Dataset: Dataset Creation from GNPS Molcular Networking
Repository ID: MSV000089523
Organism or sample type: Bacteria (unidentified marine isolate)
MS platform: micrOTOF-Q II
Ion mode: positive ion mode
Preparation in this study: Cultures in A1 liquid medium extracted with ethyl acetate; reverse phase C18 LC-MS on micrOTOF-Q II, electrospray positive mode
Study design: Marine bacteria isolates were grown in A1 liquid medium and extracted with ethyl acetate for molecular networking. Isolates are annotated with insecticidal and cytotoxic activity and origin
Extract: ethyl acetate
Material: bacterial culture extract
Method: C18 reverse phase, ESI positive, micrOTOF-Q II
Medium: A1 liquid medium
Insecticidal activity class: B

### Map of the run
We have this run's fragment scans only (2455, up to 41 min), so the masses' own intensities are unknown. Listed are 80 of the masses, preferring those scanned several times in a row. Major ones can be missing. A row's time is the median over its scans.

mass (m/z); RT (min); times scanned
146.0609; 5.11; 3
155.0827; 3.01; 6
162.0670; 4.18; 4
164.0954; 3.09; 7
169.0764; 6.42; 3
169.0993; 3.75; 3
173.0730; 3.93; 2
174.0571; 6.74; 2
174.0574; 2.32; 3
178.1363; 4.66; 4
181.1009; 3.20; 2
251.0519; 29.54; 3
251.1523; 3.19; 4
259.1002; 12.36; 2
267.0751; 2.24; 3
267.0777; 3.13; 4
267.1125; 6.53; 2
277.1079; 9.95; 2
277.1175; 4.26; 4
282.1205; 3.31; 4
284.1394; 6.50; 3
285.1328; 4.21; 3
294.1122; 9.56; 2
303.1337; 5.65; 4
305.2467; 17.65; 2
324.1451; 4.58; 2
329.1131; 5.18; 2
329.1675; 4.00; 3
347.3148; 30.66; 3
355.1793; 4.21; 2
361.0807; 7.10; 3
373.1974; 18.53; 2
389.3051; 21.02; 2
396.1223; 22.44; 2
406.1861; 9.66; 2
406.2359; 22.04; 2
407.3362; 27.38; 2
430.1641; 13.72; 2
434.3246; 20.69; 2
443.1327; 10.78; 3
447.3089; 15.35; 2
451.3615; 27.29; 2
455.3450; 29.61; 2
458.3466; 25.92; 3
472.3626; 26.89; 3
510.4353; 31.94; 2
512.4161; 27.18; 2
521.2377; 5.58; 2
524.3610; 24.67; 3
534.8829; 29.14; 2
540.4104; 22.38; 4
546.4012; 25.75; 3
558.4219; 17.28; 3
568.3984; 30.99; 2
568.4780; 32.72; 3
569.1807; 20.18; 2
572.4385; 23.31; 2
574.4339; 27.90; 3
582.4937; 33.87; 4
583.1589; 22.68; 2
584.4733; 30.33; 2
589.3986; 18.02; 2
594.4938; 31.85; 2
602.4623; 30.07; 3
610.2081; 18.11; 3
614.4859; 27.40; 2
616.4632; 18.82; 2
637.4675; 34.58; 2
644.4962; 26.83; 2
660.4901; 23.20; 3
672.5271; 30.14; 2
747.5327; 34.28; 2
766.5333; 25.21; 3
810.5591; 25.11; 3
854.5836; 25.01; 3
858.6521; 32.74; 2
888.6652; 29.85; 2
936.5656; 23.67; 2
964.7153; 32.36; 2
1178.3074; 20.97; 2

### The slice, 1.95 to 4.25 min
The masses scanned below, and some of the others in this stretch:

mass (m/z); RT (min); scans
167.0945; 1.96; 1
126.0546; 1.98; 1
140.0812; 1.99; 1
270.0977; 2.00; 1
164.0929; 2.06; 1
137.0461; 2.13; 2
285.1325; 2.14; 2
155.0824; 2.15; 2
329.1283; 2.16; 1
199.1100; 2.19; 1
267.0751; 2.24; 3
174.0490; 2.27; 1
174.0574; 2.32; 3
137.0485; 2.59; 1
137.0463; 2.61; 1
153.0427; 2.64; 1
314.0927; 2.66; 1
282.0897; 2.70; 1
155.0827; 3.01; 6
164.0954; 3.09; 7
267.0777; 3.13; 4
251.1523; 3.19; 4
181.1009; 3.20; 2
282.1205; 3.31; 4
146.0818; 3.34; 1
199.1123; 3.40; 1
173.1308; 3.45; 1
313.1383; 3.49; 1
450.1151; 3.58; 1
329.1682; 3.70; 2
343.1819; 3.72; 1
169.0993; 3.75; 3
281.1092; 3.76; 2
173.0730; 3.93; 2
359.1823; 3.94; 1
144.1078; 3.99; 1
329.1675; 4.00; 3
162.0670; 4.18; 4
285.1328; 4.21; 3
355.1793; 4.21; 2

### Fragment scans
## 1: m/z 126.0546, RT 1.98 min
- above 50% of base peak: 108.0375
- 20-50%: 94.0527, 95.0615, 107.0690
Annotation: Best ion formula, uncertain: C6H8NO2+. Much of the strong signal is not assigned to this ion.

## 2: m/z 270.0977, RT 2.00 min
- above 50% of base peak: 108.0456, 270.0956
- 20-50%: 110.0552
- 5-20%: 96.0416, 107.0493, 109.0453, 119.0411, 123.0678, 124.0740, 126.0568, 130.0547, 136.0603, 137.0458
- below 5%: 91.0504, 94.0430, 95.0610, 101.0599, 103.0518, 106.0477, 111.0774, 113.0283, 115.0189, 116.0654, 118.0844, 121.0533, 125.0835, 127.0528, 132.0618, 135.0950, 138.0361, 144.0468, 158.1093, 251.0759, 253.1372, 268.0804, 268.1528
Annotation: Neutral losses: C6H10O5 to 108.0456. Low-mass fragments fit 106.0477 C3H8NO3+.

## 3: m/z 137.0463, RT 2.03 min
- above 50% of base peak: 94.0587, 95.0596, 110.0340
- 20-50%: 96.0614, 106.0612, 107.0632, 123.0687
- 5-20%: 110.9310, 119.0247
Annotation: [M+H]+ of C5H4N4O; best candidate, uncertain: Allopurinol, Oc1ncnc2n[nH]cc12. Much of the strong signal is not assigned to this ion.

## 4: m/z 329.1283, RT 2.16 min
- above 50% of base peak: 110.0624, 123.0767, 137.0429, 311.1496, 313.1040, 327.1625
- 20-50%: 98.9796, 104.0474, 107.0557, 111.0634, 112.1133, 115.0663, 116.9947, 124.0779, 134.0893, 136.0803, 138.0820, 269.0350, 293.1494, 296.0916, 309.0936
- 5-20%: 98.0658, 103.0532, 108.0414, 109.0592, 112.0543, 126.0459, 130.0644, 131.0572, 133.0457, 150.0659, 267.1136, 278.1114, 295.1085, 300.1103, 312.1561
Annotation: Neutral losses: HCl to 293.1494, C8H13NO5 to 126.0459.

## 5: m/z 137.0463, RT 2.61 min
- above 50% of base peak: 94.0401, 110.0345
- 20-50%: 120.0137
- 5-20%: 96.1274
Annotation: Tentatively Allopurinol, Oc1ncnc2n[nH]cc12 or a related isomer (C5H4N4O, [M+H]+). Class: Pyrazolopyrimidines.
Candidates for C5H4N4O [M+H]+, with the chance of each: Allopurinol, Oc1ncnc2n[nH]cc12 (48%); 3,5-dihydropyrazolo[3,4-d]pyrimidin-4-one, O=c1[nH]cnc2c1CN=N2 (12%); other (40%)
Fragment ions: 94.0401: C4H4N3+ (loss of HNCO); 110.0345: C4H4N3O+ (loss of HCN)

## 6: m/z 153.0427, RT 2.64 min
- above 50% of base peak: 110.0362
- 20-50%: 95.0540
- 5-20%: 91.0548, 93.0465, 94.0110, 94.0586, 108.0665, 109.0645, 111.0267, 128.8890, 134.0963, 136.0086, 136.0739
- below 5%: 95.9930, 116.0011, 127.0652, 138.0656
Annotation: Neutral losses: HNCO to 110.0362.

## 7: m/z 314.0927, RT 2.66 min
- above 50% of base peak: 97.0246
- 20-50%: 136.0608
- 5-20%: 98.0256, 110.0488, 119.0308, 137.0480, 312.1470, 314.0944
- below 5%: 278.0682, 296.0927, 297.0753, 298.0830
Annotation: Best ion formula, uncertain: C11H16N5O4S+. Much of the strong signal is not assigned to this ion.

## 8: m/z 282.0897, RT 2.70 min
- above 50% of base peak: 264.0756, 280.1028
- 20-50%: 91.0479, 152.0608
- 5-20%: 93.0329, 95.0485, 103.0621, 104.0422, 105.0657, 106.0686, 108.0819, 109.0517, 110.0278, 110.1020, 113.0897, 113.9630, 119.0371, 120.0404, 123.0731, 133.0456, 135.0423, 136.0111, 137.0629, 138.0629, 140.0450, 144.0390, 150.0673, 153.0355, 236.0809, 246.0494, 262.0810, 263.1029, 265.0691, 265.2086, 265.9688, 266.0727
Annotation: Neutral losses: H2O to 264.0756, CH2O2 to 236.0809. Low-mass fragments fit 108.0819 C7H10N+.

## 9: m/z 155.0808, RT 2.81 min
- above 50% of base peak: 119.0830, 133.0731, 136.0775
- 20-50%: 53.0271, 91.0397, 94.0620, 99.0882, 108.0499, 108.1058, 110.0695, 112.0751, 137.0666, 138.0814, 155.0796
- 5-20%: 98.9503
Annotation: Best ion formula, uncertain: C7H11N2O2+. This scan alone may not settle the call. Much of the strong signal is not assigned to this ion.

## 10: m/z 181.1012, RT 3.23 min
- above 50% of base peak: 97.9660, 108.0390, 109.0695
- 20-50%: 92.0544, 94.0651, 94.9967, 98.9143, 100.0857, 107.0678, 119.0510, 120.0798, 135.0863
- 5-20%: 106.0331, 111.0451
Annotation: No confident match or formula.

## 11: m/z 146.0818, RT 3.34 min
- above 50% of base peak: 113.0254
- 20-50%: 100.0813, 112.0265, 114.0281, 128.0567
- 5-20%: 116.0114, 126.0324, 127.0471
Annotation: Best ion formula, uncertain: C6H12NO3+. Much of the strong signal is not assigned to this ion.

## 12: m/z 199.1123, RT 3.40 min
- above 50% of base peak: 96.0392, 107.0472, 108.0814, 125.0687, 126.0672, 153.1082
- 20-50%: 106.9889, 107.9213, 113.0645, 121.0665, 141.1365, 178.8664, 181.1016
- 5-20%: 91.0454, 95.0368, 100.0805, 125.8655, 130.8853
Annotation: Neutral losses: H2O to 181.1016.

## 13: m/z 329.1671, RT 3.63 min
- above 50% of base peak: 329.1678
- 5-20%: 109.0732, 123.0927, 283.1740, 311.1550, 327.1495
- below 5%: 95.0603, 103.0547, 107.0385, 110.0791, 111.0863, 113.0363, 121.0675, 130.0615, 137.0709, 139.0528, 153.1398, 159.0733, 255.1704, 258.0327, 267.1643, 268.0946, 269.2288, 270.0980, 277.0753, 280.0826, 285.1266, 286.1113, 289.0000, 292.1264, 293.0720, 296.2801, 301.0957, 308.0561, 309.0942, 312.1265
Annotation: Candidate ion formulas, none certain: C13H26N2NaO6+ 0.14. Neutral losses: H2O to 311.1550. Low-mass fragments fit 123.0927 C7H11N2+, 95.0603 C5H7N2+.

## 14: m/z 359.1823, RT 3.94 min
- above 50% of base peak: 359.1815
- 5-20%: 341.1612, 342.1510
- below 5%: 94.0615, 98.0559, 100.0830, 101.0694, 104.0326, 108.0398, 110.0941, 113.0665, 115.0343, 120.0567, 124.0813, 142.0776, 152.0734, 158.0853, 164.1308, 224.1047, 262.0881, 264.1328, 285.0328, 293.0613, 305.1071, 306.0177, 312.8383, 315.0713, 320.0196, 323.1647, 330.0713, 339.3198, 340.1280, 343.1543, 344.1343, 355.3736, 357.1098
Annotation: Low-mass fragments fit 104.0326 C3H6NO3+, 101.0694 C4H9N2O+.

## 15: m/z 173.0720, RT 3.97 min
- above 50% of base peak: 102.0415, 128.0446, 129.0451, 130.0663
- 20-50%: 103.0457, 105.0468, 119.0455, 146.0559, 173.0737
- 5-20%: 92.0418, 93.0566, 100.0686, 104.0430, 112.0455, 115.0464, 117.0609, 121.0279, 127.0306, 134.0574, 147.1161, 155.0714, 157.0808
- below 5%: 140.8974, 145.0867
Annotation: Neutral losses: HNCO to 130.0663, C2H6O to 127.0306.

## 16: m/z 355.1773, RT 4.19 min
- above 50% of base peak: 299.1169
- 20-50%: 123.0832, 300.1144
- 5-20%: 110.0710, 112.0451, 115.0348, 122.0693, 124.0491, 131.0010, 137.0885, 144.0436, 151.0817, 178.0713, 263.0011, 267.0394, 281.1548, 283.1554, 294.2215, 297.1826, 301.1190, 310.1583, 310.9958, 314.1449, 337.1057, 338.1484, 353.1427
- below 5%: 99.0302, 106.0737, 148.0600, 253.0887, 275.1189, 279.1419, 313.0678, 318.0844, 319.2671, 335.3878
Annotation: Candidate ion formulas, none certain: C17H28N2O4P+ 0.38.

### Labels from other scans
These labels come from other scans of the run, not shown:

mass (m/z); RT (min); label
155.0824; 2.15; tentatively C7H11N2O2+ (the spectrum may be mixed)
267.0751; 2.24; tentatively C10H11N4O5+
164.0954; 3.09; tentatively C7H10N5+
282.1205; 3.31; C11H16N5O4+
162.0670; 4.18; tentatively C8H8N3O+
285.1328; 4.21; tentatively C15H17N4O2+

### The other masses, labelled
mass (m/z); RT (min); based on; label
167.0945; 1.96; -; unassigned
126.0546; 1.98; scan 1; tentatively C6H8NO2+ (the spectrum may be mixed)
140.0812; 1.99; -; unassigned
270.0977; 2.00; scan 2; unassigned
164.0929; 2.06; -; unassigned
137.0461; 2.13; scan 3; tentatively Allopurinol, C5H4N4O [M+H]+ (the spectrum may be mixed)
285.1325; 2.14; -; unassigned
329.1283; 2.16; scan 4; unassigned
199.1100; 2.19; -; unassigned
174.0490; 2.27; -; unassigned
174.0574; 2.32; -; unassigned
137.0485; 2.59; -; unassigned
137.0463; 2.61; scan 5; tentatively Allopurinol or an isomer, C5H4N4O [M+H]+
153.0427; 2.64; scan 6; unassigned
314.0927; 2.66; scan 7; tentatively C11H16N5O4S+ (the spectrum may be mixed)
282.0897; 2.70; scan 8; unassigned
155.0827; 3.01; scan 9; tentatively C7H11N2O2+ (the spectrum may be mixed)
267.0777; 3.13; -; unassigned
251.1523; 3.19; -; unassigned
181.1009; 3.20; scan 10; unassigned
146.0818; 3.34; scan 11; tentatively C6H12NO3+ (the spectrum may be mixed)
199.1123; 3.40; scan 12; unassigned
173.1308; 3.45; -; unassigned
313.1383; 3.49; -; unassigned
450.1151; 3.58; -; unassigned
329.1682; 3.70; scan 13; unassigned
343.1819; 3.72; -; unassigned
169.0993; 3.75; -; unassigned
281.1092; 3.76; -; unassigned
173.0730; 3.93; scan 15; unassigned
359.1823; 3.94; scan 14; unassigned
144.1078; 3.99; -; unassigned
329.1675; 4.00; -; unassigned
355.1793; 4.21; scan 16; unassigned